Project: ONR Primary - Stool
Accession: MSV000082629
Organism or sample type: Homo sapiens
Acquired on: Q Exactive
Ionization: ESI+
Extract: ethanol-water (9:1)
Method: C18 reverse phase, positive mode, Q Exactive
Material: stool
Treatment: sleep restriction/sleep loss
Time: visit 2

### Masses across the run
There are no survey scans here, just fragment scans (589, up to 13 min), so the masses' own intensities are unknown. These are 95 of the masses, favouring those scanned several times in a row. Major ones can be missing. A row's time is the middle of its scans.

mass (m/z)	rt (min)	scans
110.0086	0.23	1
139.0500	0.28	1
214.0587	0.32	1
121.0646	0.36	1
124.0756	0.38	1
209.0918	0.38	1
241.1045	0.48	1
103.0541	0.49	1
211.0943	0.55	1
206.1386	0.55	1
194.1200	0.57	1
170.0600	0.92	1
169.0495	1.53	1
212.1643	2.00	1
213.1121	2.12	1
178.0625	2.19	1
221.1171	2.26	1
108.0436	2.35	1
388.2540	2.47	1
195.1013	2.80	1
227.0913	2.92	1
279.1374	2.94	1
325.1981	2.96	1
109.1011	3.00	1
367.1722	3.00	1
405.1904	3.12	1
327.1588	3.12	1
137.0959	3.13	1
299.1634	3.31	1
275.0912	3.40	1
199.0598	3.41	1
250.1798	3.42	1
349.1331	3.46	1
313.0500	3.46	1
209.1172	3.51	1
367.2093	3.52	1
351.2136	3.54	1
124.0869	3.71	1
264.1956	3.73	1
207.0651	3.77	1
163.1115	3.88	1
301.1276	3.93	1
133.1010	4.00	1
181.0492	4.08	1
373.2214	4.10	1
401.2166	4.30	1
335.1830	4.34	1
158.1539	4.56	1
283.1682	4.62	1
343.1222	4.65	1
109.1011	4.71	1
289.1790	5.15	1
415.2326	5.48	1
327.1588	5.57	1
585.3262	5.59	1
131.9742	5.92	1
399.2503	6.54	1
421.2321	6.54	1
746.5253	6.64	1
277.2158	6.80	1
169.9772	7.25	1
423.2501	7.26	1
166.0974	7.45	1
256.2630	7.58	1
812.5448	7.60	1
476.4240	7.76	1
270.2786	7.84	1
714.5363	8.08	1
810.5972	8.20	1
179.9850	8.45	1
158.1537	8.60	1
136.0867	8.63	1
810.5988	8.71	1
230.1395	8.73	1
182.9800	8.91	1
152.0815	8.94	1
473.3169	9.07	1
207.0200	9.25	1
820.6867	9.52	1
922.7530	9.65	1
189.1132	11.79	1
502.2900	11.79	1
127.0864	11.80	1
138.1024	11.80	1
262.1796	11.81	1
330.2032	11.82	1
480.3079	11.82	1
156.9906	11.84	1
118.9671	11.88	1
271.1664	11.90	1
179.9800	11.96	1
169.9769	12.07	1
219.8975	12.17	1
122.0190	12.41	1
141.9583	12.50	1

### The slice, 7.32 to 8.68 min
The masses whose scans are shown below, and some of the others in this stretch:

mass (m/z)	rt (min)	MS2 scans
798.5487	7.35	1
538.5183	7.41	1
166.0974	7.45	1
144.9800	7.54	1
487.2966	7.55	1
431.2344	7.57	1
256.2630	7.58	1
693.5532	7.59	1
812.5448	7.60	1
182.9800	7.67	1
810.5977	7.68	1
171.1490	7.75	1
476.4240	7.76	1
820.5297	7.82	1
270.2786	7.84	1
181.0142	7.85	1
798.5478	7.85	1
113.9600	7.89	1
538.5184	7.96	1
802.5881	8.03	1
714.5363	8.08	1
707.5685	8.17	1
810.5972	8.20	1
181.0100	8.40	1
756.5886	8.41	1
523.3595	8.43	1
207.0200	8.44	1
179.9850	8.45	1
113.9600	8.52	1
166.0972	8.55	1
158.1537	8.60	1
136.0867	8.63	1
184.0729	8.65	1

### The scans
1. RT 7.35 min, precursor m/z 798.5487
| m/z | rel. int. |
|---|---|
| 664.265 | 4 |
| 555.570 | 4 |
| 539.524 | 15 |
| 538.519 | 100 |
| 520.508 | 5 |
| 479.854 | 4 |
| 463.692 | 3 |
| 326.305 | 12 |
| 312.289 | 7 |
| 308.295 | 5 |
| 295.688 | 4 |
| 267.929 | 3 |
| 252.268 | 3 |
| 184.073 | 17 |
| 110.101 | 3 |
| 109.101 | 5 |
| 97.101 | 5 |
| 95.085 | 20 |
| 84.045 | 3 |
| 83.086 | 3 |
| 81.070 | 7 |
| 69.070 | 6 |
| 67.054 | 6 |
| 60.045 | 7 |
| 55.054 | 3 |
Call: C40H81NO12P+; most likely C40H80NO12P as [M+H]+. No structure assigned. Likely class: Sphingolipids.
Peaks: 538.519 C34H68NO3+; 520.508 C34H66NO2+; 326.305 C20H40NO2+; 312.289 C19H38NO2+; 308.295 C20H38NO+; 184.073 C5H15NO4P+; 109.101 C8H13+; 97.101 C7H13+; 95.085 C7H11+; 81.070 C6H9+; 69.070 C5H9+; 67.054 C5H7+; 60.045 C2H6NO+

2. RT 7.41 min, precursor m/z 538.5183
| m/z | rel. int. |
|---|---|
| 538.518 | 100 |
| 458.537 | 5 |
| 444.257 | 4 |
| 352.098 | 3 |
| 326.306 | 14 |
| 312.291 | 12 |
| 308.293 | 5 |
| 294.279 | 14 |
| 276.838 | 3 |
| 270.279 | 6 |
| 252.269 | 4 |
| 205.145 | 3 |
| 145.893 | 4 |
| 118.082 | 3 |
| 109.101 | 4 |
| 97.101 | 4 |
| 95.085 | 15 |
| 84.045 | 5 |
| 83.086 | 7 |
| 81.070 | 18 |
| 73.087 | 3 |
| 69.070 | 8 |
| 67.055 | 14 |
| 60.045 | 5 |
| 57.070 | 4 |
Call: C34H68NO3+; most likely C34H69NO4 as [M+H-H2O]+. No structure assigned.
Peaks: 538.518 C34H68NO3+ (precursor); 326.306 C20H40NO2+; 294.279 C19H36NO+; 270.279 C17H36NO+; 252.269 C17H34N+; 109.101 C8H13+; 97.101 C7H13+; 95.085 C7H11+; 84.045 C4H6NO+; 83.086 C6H11+; 81.070 C6H9+; 69.070 C5H9+; 67.055 C5H7+; 60.045 C2H6NO+; 57.070 C4H9+

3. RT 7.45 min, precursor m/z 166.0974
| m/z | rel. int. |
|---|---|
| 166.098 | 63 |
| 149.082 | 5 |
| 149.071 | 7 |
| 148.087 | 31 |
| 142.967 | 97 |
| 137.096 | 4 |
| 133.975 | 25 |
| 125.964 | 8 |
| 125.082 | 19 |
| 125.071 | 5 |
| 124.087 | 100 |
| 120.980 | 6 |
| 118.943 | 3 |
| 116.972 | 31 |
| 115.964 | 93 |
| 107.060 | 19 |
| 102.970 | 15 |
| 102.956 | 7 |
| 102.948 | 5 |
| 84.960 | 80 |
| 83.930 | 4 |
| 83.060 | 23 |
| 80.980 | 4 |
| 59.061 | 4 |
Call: Ion formula probably C8H12N3O+. Much of the strong signal is not assigned to this ion.

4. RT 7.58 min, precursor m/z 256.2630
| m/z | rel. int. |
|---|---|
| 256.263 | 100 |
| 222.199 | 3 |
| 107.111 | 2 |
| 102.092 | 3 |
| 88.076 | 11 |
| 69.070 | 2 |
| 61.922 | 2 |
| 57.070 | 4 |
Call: C16H34NO+; most likely C16H33NO as [M+H]+. No structure assigned.
Chance of each structure for C16H33NO [M+H]+: Palmitamide, CCCCCCCCCCCCCCCC(N)=O, p=0.42; 4-Dodecylmorpholine, CCCCCCCCCCCCN1CCOCC1, p=0.04; other, p=0.54
Peaks: 256.263 C16H34NO+ (precursor); 102.092 C5H12NO+; 88.076 C4H10NO+; 69.070 C5H9+; 57.070 C4H9+

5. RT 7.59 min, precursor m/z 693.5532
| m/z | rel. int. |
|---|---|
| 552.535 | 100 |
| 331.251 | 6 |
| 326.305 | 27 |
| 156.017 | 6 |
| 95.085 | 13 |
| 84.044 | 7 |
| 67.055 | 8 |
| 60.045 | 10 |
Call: C37H78N2O7P+; most likely C37H77N2O7P as [M+H]+. No structure assigned.
Peaks: 552.535 C35H70NO3+; 326.305 C20H40NO2+; 95.085 C7H11+; 84.044 C4H6NO+; 67.055 C5H7+; 60.045 C2H6NO+

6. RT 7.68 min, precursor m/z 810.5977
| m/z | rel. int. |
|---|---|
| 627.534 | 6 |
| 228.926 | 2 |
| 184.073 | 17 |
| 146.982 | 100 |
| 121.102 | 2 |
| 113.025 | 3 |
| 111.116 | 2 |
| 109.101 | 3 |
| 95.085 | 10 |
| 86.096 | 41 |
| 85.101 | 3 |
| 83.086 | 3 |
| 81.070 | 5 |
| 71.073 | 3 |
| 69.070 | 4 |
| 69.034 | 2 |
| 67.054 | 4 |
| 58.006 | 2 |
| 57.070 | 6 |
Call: By mass alone: 95.085 C7H11+, 86.096 C5H12N+.

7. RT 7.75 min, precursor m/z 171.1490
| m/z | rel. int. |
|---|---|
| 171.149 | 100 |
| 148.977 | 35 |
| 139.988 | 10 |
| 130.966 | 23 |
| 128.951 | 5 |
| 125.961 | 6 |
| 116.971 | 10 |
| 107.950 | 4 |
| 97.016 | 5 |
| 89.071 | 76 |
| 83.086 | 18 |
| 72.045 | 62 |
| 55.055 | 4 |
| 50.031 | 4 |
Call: C9H19N2O+; most likely C9H18N2O as [M+H]+. No structure assigned.
Chance of each structure for C9H18N2O [M+H]+: 3-Cyclohexyl-1,1-dimethylurea, CN(C)C(=O)NC1CCCCC1, p=0.50; other, p=0.50
Peaks: 171.149 C9H19N2O+ (precursor); 89.071 C3H9N2O+ loss of C6H10; 83.086 C6H11+ loss of C3H8N2O; 72.045 C3H6NO+ loss of C6H13N; 55.055 C4H7+

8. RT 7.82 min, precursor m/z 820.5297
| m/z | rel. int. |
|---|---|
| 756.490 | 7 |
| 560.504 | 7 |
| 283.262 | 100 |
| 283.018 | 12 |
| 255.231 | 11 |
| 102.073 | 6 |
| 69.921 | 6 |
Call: A weak lead: PI-Cer 34:0;O3, C40H80NO12P, [M+Na]+. Another ion of the same compound would help confirm this.
Peaks: 560.504 C36H66NO3+; 283.262 C18H35O2+; 255.231 C16H31O2+

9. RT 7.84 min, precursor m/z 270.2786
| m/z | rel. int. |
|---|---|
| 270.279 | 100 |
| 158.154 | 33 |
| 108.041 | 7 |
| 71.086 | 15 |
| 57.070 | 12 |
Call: C17H36NO+; most likely C17H35NO as [M+H]+. No structure assigned.
Chance of each structure for C17H35NO [M+H]+: N,N-bis(2-ethylhexyl)formamide, CCCCC(CC)CN(C=O)CC(CC)CCCC, p=0.28; N,N-dioctylformamide, CCCCCCCCN(C=O)CCCCCCCC, p=0.06; N-octylnonanamide, CCCCCCCCNC(=O)CCCCCCCC, p=0.04; other, p=0.62
Peaks: 270.279 C17H36NO+ (precursor); 158.154 C9H20NO+; 71.086 C5H11+; 57.070 C4H9+

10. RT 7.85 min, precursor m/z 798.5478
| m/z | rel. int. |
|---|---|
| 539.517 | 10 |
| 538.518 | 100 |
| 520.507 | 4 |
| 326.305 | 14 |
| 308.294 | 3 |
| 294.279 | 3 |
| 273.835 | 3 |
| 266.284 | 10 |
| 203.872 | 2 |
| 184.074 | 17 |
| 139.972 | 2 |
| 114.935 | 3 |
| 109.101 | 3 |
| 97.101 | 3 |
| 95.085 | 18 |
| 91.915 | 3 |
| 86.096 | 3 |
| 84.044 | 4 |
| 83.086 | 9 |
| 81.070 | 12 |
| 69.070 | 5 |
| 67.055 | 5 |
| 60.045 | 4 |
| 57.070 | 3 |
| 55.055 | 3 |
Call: Comes out with scan 8, and the two masses fit one molecule, C40H80NO12P, as [M+Na]+ there and [M+H]+ here. The ion is then C40H81NO12P+.
Peaks: 539.517 C38H67O+; 538.518 C34H68NO3+; 520.507 C34H66NO2+; 326.305 C20H40NO2+; 266.284 C18H36N+; 184.074 C5H15NO4P+; 95.085 C7H11+; 84.044 C4H6NO+; 83.086 C6H11+; 81.070 C6H9+; 69.070 C5H9+; 67.055 C5H7+

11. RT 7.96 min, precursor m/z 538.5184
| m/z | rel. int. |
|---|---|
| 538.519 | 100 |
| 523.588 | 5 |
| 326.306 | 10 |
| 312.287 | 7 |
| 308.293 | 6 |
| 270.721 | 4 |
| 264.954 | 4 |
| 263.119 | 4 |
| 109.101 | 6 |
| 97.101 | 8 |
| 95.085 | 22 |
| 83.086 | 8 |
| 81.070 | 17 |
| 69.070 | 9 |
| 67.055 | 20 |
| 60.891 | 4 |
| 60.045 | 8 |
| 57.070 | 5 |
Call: C34H68NO3+; most likely C34H69NO4 as [M+H-H2O]+. No structure assigned.
Peaks: 538.519 C34H68NO3+ (precursor); 326.306 C20H40NO2+; 109.101 C8H13+; 97.101 C7H13+; 95.085 C7H11+; 83.086 C6H11+; 81.070 C6H9+; 69.070 C5H9+; 67.055 C5H7+; 60.045 C2H6NO+; 57.070 C4H9+

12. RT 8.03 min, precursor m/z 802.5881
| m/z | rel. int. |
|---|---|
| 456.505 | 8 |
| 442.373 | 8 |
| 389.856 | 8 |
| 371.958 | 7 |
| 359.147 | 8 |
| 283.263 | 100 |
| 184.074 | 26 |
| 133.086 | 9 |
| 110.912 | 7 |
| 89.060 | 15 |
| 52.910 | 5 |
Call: [M+NH4]+ of C40H80O14; a weak lead is CCCCCCCCCCCCCCCC(=O)OCCOCCOCCOCCOCCOCCOCCOCCOCCOCCOCCOCCO or something close to it.
Peaks: 283.263 C18H35O2+; 133.086 C6H13O3+; 89.060 C4H9O2+

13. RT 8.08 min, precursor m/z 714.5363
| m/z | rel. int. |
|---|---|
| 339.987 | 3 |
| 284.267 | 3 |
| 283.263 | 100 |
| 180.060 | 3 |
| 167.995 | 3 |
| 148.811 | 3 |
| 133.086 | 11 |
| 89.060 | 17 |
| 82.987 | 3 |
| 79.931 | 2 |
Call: Likely CCCCCCCCCCCCCCCC(=O)OCCOCCOCCOCCOCCOCCOCCOCCOCCOCCO or a close isomer (C36H72O12, [M+NH4]+). Likely class: Fatty Acyls.
Peaks: 283.263 C18H35O2+; 133.086 C6H13O3+; 89.060 C4H9O2+

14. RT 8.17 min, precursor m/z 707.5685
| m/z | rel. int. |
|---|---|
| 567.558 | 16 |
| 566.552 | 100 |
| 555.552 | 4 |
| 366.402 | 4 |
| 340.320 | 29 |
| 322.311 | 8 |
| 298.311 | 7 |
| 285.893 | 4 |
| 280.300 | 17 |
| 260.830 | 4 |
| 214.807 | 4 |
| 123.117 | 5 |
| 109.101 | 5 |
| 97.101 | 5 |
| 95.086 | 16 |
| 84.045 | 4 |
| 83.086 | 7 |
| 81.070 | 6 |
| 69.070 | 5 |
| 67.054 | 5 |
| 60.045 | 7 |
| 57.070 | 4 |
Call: C38H80N2O7P+; most likely C38H79N2O7P as [M+H]+. No structure assigned.
Peaks: 566.552 C36H72NO3+; 340.320 C21H42NO2+; 322.311 C21H40NO+; 280.300 C19H38N+; 123.117 C9H15+; 109.101 C8H13+; 97.101 C7H13+; 95.086 C7H11+; 84.045 C4H6NO+; 83.086 C6H11+; 81.070 C6H9+; 69.070 C5H9+; 67.054 C5H7+; 60.045 C2H6NO+

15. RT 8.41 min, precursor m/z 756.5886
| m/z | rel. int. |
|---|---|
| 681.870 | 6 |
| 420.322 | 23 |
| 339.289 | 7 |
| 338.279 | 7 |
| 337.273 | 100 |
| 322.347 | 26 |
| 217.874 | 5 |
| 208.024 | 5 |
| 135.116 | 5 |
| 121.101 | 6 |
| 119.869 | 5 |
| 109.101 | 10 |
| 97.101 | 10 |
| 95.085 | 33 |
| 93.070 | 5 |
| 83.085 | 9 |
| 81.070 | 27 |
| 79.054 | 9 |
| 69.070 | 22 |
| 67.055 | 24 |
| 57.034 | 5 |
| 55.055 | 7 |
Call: The ion is C43H83NO7P+. Likely class: Glycerophospholipids.
Peaks: 420.322 C22H47NO4P+; 339.289 C21H39O3+; 337.273 C21H37O3+; 322.347 C22H44N+; 135.116 C10H15+; 121.101 C9H13+; 109.101 C8H13+; 97.101 C7H13+; 95.085 C7H11+; 93.070 C7H9+; 83.085 C6H11+; 81.070 C6H9+; 79.054 C6H7+; 69.070 C5H9+; 67.055 C5H7+; 57.034 C3H5O+; 55.055 C4H7+

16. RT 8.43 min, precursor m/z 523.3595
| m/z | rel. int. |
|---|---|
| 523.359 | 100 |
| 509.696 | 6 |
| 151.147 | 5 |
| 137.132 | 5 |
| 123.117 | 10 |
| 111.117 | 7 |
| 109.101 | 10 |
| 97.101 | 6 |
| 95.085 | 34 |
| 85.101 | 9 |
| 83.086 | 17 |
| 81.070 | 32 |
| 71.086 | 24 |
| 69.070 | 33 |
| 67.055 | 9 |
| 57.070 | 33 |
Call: Ion formula probably C28H52NaO7+.
Peaks: 523.359 C28H52NaO7+ (precursor); 151.147 C11H19+; 137.132 C10H17+; 123.117 C9H15+; 111.117 C8H15+; 109.101 C8H13+; 97.101 C7H13+; 95.085 C7H11+; 85.101 C6H13+; 83.086 C6H11+; 81.070 C6H9+; 71.086 C5H11+; 69.070 C5H9+; 67.055 C5H7+; 57.070 C4H9+

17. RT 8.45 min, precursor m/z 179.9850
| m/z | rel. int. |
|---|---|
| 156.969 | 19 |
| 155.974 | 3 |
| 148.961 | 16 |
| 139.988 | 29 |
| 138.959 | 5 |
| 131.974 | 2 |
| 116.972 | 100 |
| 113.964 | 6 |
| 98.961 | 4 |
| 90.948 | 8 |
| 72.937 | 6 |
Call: Probably not a sample metabolite as such: iron adduct ion, FeC5H6N3O+.

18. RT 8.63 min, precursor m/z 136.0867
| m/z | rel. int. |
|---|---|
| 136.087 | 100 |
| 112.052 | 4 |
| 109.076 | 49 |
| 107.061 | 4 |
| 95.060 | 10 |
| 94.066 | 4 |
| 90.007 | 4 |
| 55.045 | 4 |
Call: The ion is C7H10N3+.
Peaks: 136.087 C7H10N3+ (precursor); 109.076 C6H9N2+ loss of HCN; 107.061 C6H7N2+ loss of CH3N; 95.060 C5H7N2+ loss of C2H3N; 94.066 C6H8N+ loss of CH2N2

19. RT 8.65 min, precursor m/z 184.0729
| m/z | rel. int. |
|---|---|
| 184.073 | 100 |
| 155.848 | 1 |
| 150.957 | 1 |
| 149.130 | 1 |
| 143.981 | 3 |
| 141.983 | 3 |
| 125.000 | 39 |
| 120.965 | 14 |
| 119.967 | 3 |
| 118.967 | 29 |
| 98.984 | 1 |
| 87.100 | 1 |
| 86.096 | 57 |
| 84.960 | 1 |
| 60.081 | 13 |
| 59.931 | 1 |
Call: The ion is C5H15NO4P+. Likely class: Organonitrogen compounds.
Peaks: 184.073 C5H15NO4P+ (precursor); 125.000 C2H6O4P+ loss of C3H9N; 86.096 C5H12N+ loss of H3PO4; 60.081 C3H10N+

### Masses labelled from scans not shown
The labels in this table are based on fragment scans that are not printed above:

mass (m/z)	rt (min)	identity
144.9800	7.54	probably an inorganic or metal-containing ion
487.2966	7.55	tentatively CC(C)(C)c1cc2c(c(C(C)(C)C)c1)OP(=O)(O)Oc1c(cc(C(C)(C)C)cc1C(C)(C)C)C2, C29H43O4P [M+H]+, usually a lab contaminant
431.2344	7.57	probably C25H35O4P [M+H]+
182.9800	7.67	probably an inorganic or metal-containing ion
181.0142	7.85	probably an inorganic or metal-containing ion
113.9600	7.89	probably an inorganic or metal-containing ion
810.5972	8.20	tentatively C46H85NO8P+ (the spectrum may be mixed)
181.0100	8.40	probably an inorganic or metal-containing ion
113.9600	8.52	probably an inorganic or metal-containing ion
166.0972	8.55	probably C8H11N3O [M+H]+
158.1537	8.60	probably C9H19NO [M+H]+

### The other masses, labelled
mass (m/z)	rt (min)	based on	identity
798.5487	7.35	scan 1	probably C40H80NO12P [M+H]+
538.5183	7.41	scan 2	probably C34H69NO4 [M+H-H2O]+
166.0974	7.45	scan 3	tentatively C8H12N3O+ (the spectrum may be mixed)
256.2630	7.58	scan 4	probably C16H33NO [M+H]+
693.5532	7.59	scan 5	probably C37H77N2O7P [M+H]+
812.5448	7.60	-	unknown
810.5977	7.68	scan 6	unknown
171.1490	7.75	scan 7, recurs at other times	probably C9H18N2O [M+H]+ (perhaps background, or a peak's tail)
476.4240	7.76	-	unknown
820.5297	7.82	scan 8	tentatively PI-Cer 34:0;O3, C40H80NO12P [M+Na]+
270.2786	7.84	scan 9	probably C17H35NO [M+H]+
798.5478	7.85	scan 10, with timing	probably [M+H]+ of the molecule that gives 820.5297 (tentatively PI-Cer 34:0;O3)
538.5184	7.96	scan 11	probably C34H69NO4 [M+H-H2O]+
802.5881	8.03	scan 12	tentatively CCCCCCCCCCCCCCCC(=O)OCCOCCOCCOCCOCCOCCOCCOCCOCCOCCOCCOCCO or an isomer, C40H80O14 [M+NH4]+, usually a lab contaminant
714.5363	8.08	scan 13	likely CCCCCCCCCCCCCCCC(=O)OCCOCCOCCOCCOCCOCCOCCOCCOCCOCCO or an isomer, C36H72O12 [M+NH4]+, usually a lab contaminant
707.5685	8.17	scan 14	probably C38H79N2O7P [M+H]+
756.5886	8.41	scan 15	C43H83NO7P+
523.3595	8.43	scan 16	tentatively C28H52NaO7+
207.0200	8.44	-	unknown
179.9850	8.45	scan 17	probably an iron adduct ion
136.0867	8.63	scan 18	C7H10N3+
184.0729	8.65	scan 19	C5H15NO4P+

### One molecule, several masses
- At 7.82 min, 2 masses probably come from one molecule, tentatively PI-Cer 34:0;O3 (C40H80NO12P): 820.5297 [M+Na]+ and 798.5478 [M+H]+.